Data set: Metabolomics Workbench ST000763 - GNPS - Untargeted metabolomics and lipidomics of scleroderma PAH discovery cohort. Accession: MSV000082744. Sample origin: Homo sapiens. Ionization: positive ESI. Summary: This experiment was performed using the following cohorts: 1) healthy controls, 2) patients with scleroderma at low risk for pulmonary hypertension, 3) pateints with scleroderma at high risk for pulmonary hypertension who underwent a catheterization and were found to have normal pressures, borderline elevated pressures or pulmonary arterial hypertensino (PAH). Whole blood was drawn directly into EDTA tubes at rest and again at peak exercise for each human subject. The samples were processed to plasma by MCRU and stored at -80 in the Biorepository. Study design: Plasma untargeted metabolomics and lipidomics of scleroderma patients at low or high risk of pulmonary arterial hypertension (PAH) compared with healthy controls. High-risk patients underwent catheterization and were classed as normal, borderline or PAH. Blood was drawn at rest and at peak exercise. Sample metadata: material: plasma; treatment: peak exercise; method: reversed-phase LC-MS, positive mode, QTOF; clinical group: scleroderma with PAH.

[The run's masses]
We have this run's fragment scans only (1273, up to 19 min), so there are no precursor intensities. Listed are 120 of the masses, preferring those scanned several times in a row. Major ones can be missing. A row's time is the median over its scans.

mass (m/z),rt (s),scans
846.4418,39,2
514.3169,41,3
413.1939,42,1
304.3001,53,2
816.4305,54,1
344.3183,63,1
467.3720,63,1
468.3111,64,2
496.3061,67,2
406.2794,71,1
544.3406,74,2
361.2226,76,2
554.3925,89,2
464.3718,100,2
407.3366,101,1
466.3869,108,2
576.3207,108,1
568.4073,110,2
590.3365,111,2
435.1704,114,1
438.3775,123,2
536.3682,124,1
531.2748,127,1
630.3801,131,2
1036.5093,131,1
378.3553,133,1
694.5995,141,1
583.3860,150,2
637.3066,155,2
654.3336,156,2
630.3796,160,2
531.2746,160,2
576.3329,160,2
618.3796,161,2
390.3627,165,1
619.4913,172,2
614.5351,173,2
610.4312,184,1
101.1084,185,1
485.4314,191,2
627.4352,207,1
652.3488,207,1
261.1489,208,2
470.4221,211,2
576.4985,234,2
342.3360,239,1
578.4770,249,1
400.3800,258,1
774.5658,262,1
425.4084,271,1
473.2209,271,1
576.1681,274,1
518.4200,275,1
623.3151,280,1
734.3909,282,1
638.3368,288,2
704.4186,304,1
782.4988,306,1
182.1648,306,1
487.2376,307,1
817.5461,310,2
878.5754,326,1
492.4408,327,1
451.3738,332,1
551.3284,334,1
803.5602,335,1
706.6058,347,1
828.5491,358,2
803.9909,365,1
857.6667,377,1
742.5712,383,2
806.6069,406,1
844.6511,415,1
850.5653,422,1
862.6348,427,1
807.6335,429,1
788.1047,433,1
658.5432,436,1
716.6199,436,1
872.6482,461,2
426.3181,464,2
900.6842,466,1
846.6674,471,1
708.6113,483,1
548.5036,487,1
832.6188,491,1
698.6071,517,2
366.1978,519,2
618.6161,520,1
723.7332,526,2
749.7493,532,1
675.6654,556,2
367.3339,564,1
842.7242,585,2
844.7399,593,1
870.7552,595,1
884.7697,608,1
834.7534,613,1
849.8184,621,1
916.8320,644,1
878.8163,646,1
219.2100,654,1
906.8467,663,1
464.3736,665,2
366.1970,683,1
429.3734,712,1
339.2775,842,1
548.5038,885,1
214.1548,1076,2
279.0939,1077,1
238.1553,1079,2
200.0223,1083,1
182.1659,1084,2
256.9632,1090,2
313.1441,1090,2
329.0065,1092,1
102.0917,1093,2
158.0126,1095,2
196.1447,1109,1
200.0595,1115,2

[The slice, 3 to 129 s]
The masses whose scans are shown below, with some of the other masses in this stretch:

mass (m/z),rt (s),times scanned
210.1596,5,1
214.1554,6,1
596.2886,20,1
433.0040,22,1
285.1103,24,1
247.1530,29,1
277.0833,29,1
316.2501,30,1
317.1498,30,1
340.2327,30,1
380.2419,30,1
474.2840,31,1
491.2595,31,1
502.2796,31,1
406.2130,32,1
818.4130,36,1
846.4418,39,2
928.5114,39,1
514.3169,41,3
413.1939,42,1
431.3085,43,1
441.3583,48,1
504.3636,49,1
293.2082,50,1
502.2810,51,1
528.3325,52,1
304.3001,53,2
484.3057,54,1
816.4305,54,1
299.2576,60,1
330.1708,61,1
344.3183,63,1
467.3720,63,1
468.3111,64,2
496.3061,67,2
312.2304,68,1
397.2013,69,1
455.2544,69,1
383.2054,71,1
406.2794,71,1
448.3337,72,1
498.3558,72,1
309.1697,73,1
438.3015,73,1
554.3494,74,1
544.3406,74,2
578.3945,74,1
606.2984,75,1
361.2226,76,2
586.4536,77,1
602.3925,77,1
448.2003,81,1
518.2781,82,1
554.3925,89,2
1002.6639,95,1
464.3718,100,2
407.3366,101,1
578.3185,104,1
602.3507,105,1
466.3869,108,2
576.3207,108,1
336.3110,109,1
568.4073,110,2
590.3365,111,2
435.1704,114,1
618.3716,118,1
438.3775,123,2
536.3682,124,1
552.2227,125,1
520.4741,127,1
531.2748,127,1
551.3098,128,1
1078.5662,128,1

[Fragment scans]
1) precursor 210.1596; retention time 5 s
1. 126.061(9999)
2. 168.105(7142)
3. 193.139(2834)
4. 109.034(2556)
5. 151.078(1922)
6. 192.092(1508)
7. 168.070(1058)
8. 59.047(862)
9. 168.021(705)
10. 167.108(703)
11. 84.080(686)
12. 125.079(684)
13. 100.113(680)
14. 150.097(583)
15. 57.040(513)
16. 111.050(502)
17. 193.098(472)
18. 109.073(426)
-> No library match. No confident formula. Small ions: 100.113 C6H14N+.

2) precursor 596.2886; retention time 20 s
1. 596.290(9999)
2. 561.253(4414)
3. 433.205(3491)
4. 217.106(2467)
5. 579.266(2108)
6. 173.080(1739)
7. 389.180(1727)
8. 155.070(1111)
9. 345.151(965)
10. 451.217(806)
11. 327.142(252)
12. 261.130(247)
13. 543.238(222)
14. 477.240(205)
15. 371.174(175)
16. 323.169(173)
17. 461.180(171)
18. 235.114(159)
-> Ion formula probably C26H46NO14+.
Assigned peaks: 596.290 precursor; 579.266 C26H43O14+ (loss of NH3); 561.253 C26H41O13+ (loss of H2O + NH3); 451.217 C20H35O11+ (loss of C6H11NO3); 433.205 C20H33O10+ (loss of C6H13NO4); 389.180 C18H29O9+; 155.070 C8H11O3+
Candidates for C26H42O14 [M+NH4]+, with the chance of each: 22% O=C(O)CCCCC(=O)OCCOCCOC(=O)CCCCC(=O)OCCOCCOC(=O)CCCCC(=O)O (in silico); 78% not listed

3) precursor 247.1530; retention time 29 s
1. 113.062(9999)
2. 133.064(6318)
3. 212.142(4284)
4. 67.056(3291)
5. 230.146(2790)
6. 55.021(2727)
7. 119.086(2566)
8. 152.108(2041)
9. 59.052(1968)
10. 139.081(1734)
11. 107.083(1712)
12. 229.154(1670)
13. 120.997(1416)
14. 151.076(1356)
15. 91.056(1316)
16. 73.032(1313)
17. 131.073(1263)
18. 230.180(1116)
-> The ion is C12H23O5+. A better scan would help confirm this.

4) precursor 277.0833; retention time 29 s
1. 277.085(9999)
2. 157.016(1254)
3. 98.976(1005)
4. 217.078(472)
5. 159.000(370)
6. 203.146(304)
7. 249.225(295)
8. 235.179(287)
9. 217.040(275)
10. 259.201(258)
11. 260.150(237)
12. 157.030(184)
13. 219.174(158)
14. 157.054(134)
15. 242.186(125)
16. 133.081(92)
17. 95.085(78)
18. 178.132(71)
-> Ion formula probably C16H14NaO3+. Another ion of the same compound would help confirm this.

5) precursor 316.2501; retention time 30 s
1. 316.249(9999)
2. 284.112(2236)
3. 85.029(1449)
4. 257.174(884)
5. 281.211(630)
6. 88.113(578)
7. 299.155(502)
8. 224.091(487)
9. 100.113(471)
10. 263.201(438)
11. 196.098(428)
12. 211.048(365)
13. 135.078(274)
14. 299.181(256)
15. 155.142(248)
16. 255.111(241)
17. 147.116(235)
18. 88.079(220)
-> The ion is C17H34NO4+. A better scan would help confirm this.

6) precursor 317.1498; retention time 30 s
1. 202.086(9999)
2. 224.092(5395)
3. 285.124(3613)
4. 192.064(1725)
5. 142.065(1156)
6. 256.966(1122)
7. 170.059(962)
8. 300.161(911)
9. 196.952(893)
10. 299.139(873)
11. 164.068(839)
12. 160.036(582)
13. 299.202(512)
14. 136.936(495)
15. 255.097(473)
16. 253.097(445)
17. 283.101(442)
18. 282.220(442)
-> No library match. Candidate ion formulas, none certain: C17H21N2O4+, score 0.77. Top candidate: [M+H]+ of C17H20N2O4. If C17H21N2O4+: peaks explained: 299.139 C17H19N2O3+, 285.124 C16H17N2O3+, 253.097 C15H13N2O2+, 224.092 C11H14NO4+, 202.086 C12H12NO2+, 170.059 C11H8NO+, 142.065 C10H8N+. Mass differences fit CH4O to 285.124.

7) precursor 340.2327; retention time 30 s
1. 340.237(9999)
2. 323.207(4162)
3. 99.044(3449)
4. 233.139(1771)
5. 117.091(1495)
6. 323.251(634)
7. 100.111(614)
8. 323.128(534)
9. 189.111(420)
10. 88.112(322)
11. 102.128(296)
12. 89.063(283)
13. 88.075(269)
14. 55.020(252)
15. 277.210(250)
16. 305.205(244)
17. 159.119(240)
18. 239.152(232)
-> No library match. Candidate ion formulas, none certain: C15H34NO7+, score 0.81. If C15H34NO7+: assigned product ions: 323.207 C15H31O7+, 117.091 C6H13O2+, 99.044 C5H7O2+. Mass differences fit NH3 to 323.207.

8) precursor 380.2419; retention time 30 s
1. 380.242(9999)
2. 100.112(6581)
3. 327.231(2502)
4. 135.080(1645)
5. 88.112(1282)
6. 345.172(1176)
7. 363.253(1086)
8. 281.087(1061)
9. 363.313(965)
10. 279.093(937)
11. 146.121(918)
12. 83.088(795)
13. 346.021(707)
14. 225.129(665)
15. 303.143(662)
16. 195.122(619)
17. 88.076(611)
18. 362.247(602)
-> Ion formula probably C21H34NO5+. A better scan would help confirm this.

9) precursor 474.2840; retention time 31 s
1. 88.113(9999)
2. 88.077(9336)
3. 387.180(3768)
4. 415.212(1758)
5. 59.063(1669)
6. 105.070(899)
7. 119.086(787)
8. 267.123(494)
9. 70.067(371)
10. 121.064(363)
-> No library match. No confident formula. Mass differences fit C3H9N to 415.212. Small ions: 119.086 C9H11+, 105.070 C8H9+.

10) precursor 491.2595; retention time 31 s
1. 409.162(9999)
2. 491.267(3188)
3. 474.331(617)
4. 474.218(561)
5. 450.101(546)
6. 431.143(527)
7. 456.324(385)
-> The ion is C22H39N2O10+. Another ion of the same compound would help confirm this. Some main peaks are unassigned, so the spectrum may be mixed.

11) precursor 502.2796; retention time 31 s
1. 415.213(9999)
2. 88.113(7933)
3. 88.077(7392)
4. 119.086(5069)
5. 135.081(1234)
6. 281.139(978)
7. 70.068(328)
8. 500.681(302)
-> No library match. No confident formula. Small ions: 135.081 C9H11O+, 119.086 C9H11+, 88.077 C4H10NO+.

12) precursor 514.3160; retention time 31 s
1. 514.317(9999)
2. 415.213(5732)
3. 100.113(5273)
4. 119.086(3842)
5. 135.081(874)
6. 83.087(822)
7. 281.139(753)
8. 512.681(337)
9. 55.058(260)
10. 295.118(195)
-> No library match. Candidate ion formulas, none certain: C30H44NO6+, score 0.55. If C30H44NO6+: fragments: 415.213 C24H31O6+, 281.139 C15H21O5+, 135.081 C9H11O+, 119.086 C9H11+, 100.113 C6H14N+.

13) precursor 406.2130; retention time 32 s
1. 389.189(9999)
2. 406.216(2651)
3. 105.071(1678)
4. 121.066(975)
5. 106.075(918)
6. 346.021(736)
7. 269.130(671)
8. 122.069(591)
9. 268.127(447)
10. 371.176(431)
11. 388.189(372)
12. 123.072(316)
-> Ion formula probably C22H30NO6+. What was isolated is the M+2 isotope of that ion.

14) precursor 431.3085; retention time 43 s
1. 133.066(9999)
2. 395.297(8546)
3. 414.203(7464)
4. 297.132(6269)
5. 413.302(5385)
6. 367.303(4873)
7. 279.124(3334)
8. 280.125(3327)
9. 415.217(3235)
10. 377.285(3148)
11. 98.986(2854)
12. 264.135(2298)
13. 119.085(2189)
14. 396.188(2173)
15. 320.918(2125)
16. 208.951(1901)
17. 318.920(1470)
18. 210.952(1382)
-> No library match. No confident formula. Small ions: 119.085 C9H11+.

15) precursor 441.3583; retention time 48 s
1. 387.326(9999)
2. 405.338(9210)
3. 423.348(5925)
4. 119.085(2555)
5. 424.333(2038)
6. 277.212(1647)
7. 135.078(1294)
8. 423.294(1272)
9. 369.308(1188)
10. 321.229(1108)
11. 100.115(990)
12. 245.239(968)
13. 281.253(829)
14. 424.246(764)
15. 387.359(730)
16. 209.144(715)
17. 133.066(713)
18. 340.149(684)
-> Ion formula probably C26H49O5+.
Assigned peaks: 423.348 C26H47O4+ (loss of H2O); 405.338 C26H45O3+ (loss of 2 H2O); 387.326 C26H43O2+ (loss of 3 H2O); 119.085 C9H11+
Candidates for C26H48O5 [M+H]+, with the chance of each: 15% CCCCCCCCCCCCCCCC(O)CC(O)CC(O)CC1CC=CC(=O)O1; 9% Passifloricin A, CCCCCCCCCCCCCCC(O)CCC(O)CC(O)CC1CC=CC(=O)O1; 76% not listed

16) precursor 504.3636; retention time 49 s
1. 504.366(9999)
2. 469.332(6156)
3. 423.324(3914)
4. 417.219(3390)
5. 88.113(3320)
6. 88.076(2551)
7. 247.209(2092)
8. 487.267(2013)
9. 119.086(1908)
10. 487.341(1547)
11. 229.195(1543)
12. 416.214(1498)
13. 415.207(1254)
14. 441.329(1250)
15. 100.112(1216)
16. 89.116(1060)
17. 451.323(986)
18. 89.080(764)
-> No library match. No confident formula. Small ions: 119.086 C9H11+, 100.112 C6H14N+, 88.113 C5H14N+, 88.076 C4H10NO+.

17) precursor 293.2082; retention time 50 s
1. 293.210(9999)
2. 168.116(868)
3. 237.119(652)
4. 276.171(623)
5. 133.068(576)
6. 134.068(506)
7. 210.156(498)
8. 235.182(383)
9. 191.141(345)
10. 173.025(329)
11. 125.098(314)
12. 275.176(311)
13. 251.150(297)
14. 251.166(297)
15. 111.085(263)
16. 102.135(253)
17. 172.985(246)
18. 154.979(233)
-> The ion is C16H30NaO3+. Another ion of the same compound would help confirm this.

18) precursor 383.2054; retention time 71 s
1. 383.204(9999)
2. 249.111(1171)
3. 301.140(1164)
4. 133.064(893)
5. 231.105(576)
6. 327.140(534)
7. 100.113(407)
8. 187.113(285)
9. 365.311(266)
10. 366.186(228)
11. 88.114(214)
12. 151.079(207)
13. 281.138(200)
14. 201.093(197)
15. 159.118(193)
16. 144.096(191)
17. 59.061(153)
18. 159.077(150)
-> The ion is C18H32NaO7+. Another ion of the same compound would help confirm this.

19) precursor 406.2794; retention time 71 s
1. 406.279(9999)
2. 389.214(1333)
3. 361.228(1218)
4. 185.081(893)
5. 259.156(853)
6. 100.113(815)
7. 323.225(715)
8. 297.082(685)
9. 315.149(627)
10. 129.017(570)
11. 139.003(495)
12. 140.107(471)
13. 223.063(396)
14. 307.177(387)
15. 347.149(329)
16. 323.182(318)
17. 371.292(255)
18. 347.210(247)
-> Ion formula probably C20H40NO7+. The call may need more than this one scan.

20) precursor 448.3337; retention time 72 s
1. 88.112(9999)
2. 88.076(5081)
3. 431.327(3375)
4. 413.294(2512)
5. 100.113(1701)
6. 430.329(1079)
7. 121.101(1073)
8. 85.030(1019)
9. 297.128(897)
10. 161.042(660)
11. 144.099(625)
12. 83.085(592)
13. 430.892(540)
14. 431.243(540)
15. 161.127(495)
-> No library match. Candidate ion formulas, none certain: C29H42N3O+, score 0.15. Small ions: 121.101 C9H13+, 100.113 C6H14N+, 88.112 C5H14N+, 88.076 C4H10NO+, 83.085 C6H11+.

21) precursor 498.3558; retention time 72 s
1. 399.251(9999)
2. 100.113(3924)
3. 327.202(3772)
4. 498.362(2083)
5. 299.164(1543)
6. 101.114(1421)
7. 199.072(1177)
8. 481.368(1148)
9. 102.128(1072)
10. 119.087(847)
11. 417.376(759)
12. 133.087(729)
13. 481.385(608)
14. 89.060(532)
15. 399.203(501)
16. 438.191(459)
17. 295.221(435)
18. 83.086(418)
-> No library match. No confident formula. Small ions: 133.087 C6H13O3+, 102.128 C6H16N+, 100.113 C6H14N+, 89.060 C4H9O2+.

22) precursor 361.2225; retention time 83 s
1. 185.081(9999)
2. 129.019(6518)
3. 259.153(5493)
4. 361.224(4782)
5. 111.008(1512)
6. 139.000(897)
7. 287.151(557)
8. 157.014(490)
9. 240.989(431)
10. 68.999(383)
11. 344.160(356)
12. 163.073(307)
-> Neutral formula C18H32O7 ([M+H]+); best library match Tributyl citrate, SMILES CCCCOC(=O)CC(O)(CC(=O)OCCCC)C(=O)OCCCC. Stereochemistry is not determined.
Assigned peaks: 361.224 precursor; 259.153 C13H23O5+ (loss of C5H10O2); 185.081 C9H13O4+ (loss of C9H20O3); 157.014 C6H5O5+; 129.019 C5H5O4+; 111.008 C5H3O3+

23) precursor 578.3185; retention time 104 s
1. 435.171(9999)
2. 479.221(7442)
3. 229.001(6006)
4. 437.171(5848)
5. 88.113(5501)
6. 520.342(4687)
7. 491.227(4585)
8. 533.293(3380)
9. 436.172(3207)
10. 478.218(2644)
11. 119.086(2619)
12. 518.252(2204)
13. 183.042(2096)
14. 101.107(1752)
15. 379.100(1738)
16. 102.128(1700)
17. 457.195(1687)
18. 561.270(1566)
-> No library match. No confident formula. Small ions: 119.086 C9H11+, 102.128 C6H16N+, 101.107 C5H13N2+, 88.113 C5H14N+.

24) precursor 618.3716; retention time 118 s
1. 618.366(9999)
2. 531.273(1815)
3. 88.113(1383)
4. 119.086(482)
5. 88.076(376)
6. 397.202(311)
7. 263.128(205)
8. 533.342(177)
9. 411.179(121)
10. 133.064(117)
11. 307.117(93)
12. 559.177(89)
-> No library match. No confident formula. Small ions: 119.086 C9H11+, 88.113 C5H14N+, 88.076 C4H10NO+.

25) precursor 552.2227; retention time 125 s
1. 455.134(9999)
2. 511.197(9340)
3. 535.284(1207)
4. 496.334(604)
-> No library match. Candidate ion formulas, none certain: C30H34NO9+, score 0.23.

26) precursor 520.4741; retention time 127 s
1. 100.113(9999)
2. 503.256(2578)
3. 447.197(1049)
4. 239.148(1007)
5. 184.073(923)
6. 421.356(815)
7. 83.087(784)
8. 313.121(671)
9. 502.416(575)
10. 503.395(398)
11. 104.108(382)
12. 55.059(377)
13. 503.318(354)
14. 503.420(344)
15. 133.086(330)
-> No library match. Candidate ion formulas, none certain: C33H62NO3+, score 0.43. Small ions: 100.113 C6H14N+, 83.087 C6H11+.

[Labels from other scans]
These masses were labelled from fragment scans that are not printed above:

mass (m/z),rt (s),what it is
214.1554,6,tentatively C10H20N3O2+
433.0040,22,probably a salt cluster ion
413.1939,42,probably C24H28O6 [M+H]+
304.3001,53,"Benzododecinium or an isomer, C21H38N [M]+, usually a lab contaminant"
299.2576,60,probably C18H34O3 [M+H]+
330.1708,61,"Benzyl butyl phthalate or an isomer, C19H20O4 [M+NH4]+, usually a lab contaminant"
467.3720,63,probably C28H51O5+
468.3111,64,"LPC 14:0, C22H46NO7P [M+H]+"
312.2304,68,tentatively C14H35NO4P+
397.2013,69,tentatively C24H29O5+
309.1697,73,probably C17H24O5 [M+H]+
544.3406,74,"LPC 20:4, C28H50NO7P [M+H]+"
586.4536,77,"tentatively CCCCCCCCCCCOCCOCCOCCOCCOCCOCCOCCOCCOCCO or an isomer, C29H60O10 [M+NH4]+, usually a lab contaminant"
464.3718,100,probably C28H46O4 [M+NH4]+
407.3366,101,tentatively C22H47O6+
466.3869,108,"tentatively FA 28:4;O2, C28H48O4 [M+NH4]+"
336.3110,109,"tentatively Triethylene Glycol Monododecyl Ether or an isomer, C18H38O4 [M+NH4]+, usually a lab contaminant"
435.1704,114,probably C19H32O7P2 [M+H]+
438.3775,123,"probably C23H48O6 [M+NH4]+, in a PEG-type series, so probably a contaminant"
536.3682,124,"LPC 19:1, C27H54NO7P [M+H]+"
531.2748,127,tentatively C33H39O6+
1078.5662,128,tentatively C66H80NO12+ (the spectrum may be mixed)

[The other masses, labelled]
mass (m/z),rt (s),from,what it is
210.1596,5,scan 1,unknown
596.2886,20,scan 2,tentatively C26H46NO14+
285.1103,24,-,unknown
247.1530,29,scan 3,probably C12H23O5+
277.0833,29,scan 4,tentatively C16H14NaO3+
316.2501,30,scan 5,probably C17H34NO4+
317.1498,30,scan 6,unknown
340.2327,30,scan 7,unknown
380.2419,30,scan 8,tentatively C21H34NO5+
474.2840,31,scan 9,unknown
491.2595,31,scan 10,probably C22H39N2O10+ (the spectrum may be mixed)
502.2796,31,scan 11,unknown
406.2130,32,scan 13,perhaps an isotope peak of C22H30NO6+
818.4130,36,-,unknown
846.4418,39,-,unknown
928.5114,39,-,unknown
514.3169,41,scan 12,unknown
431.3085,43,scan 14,unknown
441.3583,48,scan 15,tentatively C26H49O5+
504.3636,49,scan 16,unknown
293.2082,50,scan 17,probably C16H30NaO3+
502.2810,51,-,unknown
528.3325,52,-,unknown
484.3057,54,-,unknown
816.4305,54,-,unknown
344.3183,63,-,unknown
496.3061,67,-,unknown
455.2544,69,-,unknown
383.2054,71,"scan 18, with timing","probably [M+Na]+ of the molecule that gives 361.2226 (putatively Tributyl citrate), usually a lab contaminant"
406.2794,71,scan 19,tentatively C20H40NO7+
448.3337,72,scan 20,unknown
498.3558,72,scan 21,unknown
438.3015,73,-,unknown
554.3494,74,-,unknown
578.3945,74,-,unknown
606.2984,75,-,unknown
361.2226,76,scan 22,"putatively Tributyl citrate, C18H32O7 [M+H]+, usually a lab contaminant"
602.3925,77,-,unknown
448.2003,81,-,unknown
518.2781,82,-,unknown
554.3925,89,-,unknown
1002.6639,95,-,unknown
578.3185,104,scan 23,unknown
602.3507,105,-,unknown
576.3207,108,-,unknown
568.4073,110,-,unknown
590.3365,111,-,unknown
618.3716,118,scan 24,unknown
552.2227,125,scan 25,unknown
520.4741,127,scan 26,unknown
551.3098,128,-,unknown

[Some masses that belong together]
- At 76 s, 2 masses probably come from one molecule, putatively Tributyl citrate (C18H32O7), usually a lab contaminant: 361.2226 [M+H]+ and 383.2054 [M+Na]+.